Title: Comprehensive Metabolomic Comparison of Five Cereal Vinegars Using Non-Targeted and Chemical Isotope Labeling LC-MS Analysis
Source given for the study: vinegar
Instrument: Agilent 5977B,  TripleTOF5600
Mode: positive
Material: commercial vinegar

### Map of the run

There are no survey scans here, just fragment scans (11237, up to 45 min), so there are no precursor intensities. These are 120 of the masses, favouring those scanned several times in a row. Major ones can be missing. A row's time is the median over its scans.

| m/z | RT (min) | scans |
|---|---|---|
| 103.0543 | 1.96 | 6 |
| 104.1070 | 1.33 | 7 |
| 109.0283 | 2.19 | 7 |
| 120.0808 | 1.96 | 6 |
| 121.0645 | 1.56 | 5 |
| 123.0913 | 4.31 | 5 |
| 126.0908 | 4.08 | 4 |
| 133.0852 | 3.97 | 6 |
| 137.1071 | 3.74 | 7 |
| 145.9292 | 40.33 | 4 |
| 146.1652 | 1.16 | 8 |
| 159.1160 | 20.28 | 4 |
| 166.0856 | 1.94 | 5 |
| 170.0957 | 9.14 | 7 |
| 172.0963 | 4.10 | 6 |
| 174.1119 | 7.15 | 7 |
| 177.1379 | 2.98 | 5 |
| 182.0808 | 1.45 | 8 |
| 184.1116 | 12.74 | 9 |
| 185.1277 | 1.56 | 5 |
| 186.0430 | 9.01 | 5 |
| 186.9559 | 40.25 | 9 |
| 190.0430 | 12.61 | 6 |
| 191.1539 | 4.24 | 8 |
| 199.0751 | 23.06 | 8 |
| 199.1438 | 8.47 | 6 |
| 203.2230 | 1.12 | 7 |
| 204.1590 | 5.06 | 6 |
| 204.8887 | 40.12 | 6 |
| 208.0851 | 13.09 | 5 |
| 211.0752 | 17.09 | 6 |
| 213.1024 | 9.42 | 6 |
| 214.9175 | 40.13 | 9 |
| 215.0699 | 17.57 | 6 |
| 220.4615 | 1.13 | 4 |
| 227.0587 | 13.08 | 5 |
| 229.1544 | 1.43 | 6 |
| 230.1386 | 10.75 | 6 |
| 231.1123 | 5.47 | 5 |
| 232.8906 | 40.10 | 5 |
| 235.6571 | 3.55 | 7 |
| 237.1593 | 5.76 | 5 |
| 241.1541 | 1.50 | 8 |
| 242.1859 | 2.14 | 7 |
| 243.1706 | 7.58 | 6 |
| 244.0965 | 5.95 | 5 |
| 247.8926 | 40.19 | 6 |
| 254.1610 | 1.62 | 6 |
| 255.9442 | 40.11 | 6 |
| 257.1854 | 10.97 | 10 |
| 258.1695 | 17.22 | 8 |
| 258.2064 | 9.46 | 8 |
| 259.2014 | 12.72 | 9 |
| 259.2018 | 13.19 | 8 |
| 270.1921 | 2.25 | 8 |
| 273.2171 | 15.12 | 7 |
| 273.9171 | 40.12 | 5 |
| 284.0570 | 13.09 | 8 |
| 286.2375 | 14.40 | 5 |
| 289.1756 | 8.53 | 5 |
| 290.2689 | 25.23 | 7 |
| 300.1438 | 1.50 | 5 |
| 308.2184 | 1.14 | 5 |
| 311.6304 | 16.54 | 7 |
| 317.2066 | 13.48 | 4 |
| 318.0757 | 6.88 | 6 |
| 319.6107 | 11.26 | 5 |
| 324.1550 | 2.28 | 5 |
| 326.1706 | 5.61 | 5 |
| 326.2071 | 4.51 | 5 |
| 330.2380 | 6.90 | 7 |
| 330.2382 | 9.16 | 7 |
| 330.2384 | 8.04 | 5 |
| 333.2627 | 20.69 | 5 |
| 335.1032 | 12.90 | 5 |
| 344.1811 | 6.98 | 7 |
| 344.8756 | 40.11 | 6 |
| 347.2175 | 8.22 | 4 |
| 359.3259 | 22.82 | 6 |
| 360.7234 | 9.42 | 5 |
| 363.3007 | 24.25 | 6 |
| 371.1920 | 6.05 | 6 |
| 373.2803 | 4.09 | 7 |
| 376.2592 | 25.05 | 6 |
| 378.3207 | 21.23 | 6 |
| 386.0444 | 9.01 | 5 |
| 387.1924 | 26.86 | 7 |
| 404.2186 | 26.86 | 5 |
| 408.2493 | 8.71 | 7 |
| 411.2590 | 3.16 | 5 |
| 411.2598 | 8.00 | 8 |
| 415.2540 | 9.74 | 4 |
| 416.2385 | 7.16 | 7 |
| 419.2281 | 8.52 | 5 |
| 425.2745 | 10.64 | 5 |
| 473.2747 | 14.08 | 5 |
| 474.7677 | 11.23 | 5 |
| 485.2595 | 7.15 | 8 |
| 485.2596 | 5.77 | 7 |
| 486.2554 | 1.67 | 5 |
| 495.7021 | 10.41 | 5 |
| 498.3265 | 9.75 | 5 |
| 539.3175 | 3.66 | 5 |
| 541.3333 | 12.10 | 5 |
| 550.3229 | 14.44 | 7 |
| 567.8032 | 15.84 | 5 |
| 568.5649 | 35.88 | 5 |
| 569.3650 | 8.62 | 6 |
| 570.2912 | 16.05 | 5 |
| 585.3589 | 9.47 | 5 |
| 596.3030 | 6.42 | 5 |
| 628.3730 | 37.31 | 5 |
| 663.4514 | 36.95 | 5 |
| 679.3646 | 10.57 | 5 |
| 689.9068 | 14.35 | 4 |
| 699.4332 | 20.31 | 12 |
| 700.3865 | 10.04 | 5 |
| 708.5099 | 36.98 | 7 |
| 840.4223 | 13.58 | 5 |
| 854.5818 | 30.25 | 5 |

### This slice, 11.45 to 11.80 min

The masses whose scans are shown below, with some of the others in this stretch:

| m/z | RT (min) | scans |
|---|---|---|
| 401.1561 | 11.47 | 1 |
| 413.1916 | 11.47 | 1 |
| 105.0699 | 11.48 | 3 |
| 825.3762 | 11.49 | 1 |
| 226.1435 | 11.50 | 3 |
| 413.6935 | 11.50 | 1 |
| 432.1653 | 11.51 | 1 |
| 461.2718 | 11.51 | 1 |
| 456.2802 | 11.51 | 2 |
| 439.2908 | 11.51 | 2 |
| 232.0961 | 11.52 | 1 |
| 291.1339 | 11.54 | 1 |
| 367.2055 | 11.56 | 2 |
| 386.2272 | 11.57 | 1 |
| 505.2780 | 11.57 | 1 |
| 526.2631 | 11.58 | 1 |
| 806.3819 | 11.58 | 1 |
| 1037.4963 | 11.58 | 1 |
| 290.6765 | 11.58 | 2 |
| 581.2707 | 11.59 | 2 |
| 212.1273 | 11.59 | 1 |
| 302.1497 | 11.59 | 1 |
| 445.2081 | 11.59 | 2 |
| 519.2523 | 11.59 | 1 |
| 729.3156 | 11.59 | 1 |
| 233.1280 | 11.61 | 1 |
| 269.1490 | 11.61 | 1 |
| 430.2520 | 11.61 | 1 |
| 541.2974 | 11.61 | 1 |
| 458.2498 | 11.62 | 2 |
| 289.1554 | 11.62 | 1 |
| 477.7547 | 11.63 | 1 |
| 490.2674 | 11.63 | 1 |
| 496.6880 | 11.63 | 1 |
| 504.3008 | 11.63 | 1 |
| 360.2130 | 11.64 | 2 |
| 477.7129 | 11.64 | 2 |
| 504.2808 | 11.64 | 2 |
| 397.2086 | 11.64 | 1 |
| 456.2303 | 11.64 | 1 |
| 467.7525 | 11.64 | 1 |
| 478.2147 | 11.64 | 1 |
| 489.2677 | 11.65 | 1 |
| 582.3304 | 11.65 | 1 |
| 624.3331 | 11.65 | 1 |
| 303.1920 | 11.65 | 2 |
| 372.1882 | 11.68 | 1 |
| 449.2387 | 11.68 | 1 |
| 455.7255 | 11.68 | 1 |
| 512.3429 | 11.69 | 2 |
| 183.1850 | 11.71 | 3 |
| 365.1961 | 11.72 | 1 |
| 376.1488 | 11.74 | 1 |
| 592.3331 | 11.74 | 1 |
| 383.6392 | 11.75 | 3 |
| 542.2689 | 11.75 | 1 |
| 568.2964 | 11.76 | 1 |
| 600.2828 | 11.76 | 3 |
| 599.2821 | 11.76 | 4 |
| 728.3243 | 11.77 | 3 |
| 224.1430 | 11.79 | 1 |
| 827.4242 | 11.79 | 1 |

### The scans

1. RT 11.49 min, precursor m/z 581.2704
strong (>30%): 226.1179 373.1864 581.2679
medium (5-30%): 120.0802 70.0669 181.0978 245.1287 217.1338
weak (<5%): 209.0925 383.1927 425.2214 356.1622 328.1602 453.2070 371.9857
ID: Ion C29H37N6O7+, likely [M+H]+ of C29H36N6O7; structure open.
Peak formulas, by exact mass: 120.0802 = C8H10N+ | 181.0978 = C9H13N2O2+ | 209.0925 = C10H13N2O3+ | 217.1338 = C13H17N2O+ | 245.1287 = C14H17N2O2+ | 373.1864 = C19H25N4O4+ | 581.2679 = C29H37N6O7+ (precursor)

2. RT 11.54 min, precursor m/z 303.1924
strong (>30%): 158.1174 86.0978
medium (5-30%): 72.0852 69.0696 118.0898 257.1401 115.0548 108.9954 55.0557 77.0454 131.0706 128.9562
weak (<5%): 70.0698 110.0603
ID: Tentative composition C14H27N2O5+. This scan alone may not settle the call.
Peak formulas, by exact mass: 69.0696 = C5H9+ | 115.0548 = C9H7+ | 131.0706 = C6H11O3+ | 158.1174 = C8H16NO2+ | 257.1401 = C13H21O5+ loss of CH6N2

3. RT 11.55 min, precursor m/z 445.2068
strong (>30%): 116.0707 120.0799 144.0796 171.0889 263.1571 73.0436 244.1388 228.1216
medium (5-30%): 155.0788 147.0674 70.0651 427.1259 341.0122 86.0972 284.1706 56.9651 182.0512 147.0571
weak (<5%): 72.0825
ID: Ion C22H29N4O6+, likely [M+H]+ of C22H28N4O6; structure open.
Peak formulas, by exact mass: 70.0651 = C4H8N+ | 86.0972 = C5H12N+ | 116.0707 = C5H10NO2+ | 120.0799 = C8H10N+ | 147.0674 = C7H7N4+ | 171.0889 = C6H11N4O2+ | 228.1216 = C9H16N4O3+•
Ranked candidates for C22H28N4O6 [M+H]+: CC(NC(=O)C1CCC(=O)N1)C(=O)NC(Cc1ccccc1)C(=O)N1CCCC1C(=O)O (in silico), p=14% | something else, p=86%

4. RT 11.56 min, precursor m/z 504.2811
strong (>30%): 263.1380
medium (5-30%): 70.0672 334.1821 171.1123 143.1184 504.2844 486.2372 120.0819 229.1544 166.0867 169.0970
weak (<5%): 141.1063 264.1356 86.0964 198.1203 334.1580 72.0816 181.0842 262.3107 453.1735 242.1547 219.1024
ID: Ion C25H38N5O6+, likely [M+H]+ of C25H37N5O6; structure open.
Peak formulas, by exact mass: 120.0819 = C8H10N+ | 143.1184 = C7H15N2O+ | 166.0867 = C9H12NO2+ | 169.0970 = C8H13N2O2+ | 171.1123 = C8H15N2O2+ | 229.1544 = C11H21N2O3+ | 264.1356 = C13H18N3O3+ | 334.1821 = C22H24NO2+ | 504.2844 = C25H38N5O6+ (precursor)

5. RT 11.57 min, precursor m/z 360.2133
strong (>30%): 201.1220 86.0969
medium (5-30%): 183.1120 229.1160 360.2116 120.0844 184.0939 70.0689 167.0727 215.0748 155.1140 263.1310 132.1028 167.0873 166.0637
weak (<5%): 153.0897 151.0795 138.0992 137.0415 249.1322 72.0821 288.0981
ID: Tentative composition C16H30N3O6+. This scan alone may not settle the call.

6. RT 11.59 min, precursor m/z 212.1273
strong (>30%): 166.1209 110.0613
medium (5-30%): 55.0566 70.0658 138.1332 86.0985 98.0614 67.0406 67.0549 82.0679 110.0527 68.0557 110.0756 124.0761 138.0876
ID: Tentative composition C11H18NO3+. This scan alone may not settle the call.

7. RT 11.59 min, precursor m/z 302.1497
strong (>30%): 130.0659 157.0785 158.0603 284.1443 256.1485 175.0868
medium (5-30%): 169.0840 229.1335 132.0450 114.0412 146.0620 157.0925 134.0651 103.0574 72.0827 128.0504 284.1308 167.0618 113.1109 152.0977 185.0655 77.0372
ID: Composition C16H20N3O3+; not identified further. This scan alone may not settle the call.

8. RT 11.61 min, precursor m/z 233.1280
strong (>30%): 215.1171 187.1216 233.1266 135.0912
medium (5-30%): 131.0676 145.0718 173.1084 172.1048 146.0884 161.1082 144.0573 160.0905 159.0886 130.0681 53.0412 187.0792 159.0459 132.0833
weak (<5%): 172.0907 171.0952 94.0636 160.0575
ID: Tentative composition C13H17N2O2+. The call may need more than this one scan.
Peak formulas, by exact mass: 135.0912 = C8H11N2+ loss of C5H6O2 | 144.0573 = C10H8O+• | 161.1082 = C10H13N2+ loss of C3H4O2 | 173.1084 = C11H13N2+ loss of C2H4O2 | 215.1171 = C13H15N2O+ loss of H2O | 233.1266 = C13H17N2O2+ (precursor)
Ranked candidates for C13H16N2O2 [M+H]+: Cc1nc(C)c(Cc2ccc(CO)o2)nc1C (in silico), p=9% | 1-(furan-2-yl)-2-(3,5,6-trimethylpyrazin-2-yl)ethanol, Cc1nc(C)c(CC(O)c2ccco2)nc1C, p=3% | something else, p=88%

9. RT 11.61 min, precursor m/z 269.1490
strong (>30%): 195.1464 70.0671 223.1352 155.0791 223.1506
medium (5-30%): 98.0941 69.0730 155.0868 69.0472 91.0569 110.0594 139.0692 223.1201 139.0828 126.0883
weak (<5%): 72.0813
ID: Tentative composition C13H21N2O4+. This scan alone may not settle the call. Some main peaks are unassigned, so the spectrum may be mixed.

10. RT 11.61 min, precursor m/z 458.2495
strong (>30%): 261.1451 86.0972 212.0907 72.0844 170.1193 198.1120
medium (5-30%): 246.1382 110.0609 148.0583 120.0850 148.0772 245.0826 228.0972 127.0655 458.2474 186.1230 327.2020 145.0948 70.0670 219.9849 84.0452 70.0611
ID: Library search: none. Formula: undetermined. Fragments with one fitting formula: 110.0609 C6H8NO+, 86.0972 C5H12N+, 84.0452 C4H6NO+. Commonly read as 86.0972 (leucine or isoleucine immonium), though other structures fit.

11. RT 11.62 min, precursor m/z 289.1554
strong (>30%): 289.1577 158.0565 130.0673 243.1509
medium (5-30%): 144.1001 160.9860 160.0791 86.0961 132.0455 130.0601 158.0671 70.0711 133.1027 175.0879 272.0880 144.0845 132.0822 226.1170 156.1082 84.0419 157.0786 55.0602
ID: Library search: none. Formula: undetermined. Mass differences fit CH2O2 to 243.1509. Fragments with one fitting formula: 86.0961 C5H12N+. Commonly read as 86.0961 (leucine or isoleucine immonium), though other structures fit.

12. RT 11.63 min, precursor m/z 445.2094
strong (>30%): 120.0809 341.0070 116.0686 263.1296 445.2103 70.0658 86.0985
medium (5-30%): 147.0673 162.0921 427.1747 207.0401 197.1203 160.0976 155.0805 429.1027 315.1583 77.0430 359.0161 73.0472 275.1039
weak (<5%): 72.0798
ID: Tentative composition C22H29N4O6+. This scan alone may not settle the call.
Peak formulas, by exact mass: 70.0658 = C4H8N+ | 72.0798 = C4H10N+ | 120.0809 = C8H10N+ | 147.0673 = C7H7N4+ | 160.0976 = C7H14NO3+ | 162.0921 = C10H12NO+ | 197.1203 = C14H15N+• | 207.0401 = C9H7N2O4+ | 275.1039 = C14H15N2O4+ | 427.1747 = C22H25N3O6+• | 445.2103 = C22H29N4O6+ (precursor)

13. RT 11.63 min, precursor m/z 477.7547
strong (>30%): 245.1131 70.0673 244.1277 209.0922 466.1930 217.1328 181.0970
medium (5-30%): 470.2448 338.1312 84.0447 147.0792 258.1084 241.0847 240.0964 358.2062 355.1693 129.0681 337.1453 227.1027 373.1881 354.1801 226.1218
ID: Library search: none. Formula: undetermined. Fragments with one fitting formula: 84.0447 C4H6NO+. Commonly read as 84.0447 (glutamate or glutamine fragment), though other structures fit.

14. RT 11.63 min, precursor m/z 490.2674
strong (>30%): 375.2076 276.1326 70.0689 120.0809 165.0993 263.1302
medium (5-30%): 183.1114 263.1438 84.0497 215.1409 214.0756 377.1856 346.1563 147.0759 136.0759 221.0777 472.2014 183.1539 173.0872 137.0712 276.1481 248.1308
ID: Ion C24H36N5O6+, likely [M+H]+ of C24H35N5O6; structure open. This scan alone may not settle the call.
Peak formulas, by exact mass: 120.0809 = C8H10N+ | 136.0759 = C8H10NO+ | 137.0712 = C7H9N2O+ | 147.0759 = C5H11N2O3+ | 165.0993 = C4H13N4O3+ | 183.1114 = C7H13N5O+• | 215.1409 = C13H17N3+• | 221.0777 = C7H13N2O6+ | 263.1302 = C16H15N4+ | 263.1438 = C19H19O+ | 346.1563 = C21H20N3O2+ | 375.2076 = C22H25N5O+• | 377.1856 = C23H25N2O3+
Ranked candidates for C24H35N5O6 [M+H]+: CC(C)C(NC(=O)C(CCC(N)=O)NC(=O)C(N)Cc1ccccc1)C(=O)N1CCCC1C(=O)O (in silico), p=12% | something else, p=88%

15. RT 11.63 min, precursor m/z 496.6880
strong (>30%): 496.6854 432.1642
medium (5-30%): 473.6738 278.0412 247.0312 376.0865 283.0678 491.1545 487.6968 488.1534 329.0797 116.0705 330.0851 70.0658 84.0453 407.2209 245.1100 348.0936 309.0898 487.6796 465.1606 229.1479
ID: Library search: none. Formula: undetermined. Fragments with one fitting formula: 116.0705 C5H10NO2+, 84.0453 C4H6NO+, 70.0658 C4H8N+. Commonly read as 84.0453 (glutamate or glutamine fragment), 70.0658 (proline immonium), though other structures fit.

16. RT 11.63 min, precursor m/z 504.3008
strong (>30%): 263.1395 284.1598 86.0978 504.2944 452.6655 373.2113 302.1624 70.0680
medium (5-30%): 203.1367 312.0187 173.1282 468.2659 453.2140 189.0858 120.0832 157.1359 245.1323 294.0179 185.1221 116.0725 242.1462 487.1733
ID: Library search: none. Formula: undetermined.

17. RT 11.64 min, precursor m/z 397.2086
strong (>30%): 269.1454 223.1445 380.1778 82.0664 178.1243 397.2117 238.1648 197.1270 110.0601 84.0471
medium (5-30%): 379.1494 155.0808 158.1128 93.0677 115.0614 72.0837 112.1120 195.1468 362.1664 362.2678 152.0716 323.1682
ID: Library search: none. Formula: undetermined. Fragments with one fitting formula: 152.0716 C8H10NO2+, 112.1120 C7H14N+.

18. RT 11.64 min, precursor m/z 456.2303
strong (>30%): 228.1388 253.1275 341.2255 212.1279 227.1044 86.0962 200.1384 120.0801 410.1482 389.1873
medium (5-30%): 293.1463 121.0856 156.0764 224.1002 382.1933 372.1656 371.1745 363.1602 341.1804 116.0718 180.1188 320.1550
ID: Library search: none. Formula: undetermined. Fragments with one fitting formula: 156.0764 C6H10N3O2+, 121.0856 C5H13O3+, 116.0718 C5H10NO2+, 86.0962 C5H12N+. Commonly read as 86.0962 (leucine or isoleucine immonium), though other structures fit.

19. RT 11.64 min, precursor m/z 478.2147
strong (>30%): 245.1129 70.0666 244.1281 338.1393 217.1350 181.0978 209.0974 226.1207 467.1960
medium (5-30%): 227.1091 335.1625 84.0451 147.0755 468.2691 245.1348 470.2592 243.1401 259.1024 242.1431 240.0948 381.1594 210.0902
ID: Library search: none. Formula: undetermined. Fragments with one fitting formula: 84.0451 C4H6NO+. Commonly read as 84.0451 (glutamate or glutamine fragment), though other structures fit.

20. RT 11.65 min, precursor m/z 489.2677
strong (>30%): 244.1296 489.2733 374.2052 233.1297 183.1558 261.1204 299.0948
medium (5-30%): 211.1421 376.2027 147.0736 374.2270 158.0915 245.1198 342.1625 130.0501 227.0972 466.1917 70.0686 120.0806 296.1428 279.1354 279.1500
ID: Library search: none. Formula: undetermined. Fragments with one fitting formula: 130.0501 C5H8NO3+, 120.0806 C8H10N+. Commonly read as 120.0806 (phenylalanine immonium), though other structures fit.

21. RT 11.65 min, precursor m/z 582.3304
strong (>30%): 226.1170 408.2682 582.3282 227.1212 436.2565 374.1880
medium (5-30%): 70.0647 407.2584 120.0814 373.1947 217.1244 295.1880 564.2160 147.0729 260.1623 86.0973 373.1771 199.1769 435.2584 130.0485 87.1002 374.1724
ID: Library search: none. Formula: undetermined. Fragments with one fitting formula: 120.0814 C8H10N+, 86.0973 C5H12N+, 70.0647 C4H8N+. Commonly read as 120.0814 (phenylalanine immonium), 86.0973 (leucine or isoleucine immonium), 70.0647 (proline immonium), though other structures fit.

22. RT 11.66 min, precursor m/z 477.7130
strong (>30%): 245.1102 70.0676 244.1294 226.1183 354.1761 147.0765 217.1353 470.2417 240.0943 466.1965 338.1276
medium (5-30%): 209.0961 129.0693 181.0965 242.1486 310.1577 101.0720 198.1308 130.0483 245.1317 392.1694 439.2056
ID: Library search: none. Formula: undetermined. Fragments with one fitting formula: 147.0765 C5H11N2O3+, 101.0720 C4H9N2O+.

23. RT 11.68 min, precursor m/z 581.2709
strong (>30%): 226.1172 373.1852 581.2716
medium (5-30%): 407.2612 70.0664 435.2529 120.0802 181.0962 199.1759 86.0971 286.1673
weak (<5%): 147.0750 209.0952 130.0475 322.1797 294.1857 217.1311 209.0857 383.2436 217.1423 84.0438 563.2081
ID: Ion C29H37N6O7+, likely [M+H]+ of C29H36N6O7; structure open.
Peak formulas, by exact mass: 86.0971 = C5H12N+ | 120.0802 = C8H10N+ | 294.1857 = C20H24NO+ | 322.1797 = C21H24NO2+ | 581.2716 = C29H37N6O7+ (precursor)

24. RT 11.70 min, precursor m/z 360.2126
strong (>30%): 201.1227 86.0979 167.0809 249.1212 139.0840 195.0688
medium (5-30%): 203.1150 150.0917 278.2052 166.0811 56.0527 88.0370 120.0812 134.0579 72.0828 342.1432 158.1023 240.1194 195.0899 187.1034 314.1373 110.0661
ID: Ion C16H30N3O6+, likely [M+H]+ of C16H29N3O6; structure open. This scan alone may not settle the call.
Peak formulas, by exact mass: 120.0812 = C8H10N+ | 150.0917 = C9H12NO+ | 167.0809 = C8H11N2O2+ | 195.0688 = C13H9NO+• | 201.1227 = C9H17N2O3+ | 240.1194 = C7H18N3O6+

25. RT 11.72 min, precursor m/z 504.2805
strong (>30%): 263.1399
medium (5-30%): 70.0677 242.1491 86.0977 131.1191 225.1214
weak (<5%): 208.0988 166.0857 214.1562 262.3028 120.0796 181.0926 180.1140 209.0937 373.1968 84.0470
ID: Composition C25H38N5O6+; not identified further.
Peak formulas, by exact mass: 131.1191 = C6H15N2O+ | 242.1491 = C11H20N3O3+ | 263.1399 = C14H19N2O3+

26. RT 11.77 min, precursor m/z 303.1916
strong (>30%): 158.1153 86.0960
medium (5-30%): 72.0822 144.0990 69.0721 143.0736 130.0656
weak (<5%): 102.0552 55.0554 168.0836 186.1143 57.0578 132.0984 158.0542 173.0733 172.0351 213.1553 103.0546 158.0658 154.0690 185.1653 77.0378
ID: Tentative composition C14H27N2O5+. This ion alone may not settle the call. Some main peaks are unassigned, so the spectrum may be mixed.

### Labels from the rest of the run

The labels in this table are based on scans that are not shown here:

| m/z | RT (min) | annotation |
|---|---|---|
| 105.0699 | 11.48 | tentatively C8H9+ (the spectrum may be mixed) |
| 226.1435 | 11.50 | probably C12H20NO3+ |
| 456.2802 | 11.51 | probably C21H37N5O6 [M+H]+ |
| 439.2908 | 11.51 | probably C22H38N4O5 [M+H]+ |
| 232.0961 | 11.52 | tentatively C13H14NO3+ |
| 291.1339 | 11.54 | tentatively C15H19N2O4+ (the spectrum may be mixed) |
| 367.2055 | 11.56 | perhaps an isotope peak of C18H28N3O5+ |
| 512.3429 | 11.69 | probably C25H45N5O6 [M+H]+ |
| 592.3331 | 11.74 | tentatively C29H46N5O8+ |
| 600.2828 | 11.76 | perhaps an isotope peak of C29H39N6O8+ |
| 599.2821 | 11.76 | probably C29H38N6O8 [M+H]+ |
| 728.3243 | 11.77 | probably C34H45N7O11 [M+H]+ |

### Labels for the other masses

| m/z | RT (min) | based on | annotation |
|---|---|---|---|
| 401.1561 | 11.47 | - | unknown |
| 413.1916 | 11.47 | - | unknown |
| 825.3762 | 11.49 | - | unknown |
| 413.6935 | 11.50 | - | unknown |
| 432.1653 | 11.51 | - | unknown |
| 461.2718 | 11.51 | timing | probably [M+Na]+ of the molecule that gives 439.2908 (C22H38N4O5) |
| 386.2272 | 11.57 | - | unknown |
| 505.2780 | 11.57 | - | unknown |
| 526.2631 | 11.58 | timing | probably [M+Na]+ of the molecule that gives 504.2808 (C25H37N5O6) |
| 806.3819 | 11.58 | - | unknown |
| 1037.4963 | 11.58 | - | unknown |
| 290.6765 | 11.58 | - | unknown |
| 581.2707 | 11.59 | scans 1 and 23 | probably C29H36N6O7 [M+H]+ |
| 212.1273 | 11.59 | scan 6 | tentatively C11H18NO3+ |
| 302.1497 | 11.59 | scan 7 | probably C16H20N3O3+ |
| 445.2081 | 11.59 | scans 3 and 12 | probably C22H28N4O6 [M+H]+ |
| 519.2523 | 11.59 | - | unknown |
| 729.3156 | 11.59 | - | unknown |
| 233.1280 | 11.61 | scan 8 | tentatively C13H17N2O2+ |
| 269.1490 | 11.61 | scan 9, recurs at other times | tentatively C13H21N2O4+ (the spectrum may be mixed) (perhaps background, or a peak's tail) |
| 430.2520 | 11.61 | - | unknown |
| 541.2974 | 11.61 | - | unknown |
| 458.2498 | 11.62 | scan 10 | unknown |
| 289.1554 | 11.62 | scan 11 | unknown |
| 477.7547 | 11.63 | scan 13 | unknown |
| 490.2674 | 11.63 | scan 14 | probably C24H35N5O6 [M+H]+ |
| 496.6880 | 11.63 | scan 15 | unknown |
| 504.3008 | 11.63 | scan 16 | unknown |
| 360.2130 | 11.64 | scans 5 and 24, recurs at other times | probably C16H29N3O6 [M+H]+ (perhaps background, or a peak's tail) |
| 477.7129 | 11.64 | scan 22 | unknown |
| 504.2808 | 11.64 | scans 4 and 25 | probably C25H37N5O6 [M+H]+ |
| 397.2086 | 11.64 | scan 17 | unknown |
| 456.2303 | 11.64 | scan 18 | unknown |
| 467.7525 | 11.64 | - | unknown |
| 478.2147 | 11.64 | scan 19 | unknown |
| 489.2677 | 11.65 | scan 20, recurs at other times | unknown (perhaps background, or a peak's tail) |
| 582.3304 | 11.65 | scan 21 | unknown |
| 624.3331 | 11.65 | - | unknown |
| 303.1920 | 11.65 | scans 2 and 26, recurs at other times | tentatively C14H27N2O5+ (perhaps background, or a peak's tail) |
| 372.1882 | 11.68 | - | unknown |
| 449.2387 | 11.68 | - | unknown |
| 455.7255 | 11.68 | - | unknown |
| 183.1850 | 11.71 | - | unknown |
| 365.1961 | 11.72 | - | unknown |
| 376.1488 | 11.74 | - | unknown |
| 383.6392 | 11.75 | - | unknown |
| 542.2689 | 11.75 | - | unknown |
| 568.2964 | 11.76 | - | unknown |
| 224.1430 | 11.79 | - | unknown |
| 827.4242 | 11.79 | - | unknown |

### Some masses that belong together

- At 11.51 min, 2 masses probably come from one molecule, C22H38N4O5: 439.2908 [M+H]+ and 461.2718 [M+Na]+.
- At 11.64 min, 2 masses probably come from one molecule, C25H37N5O6: 504.2808 [M+H]+ and 526.2631 [M+Na]+.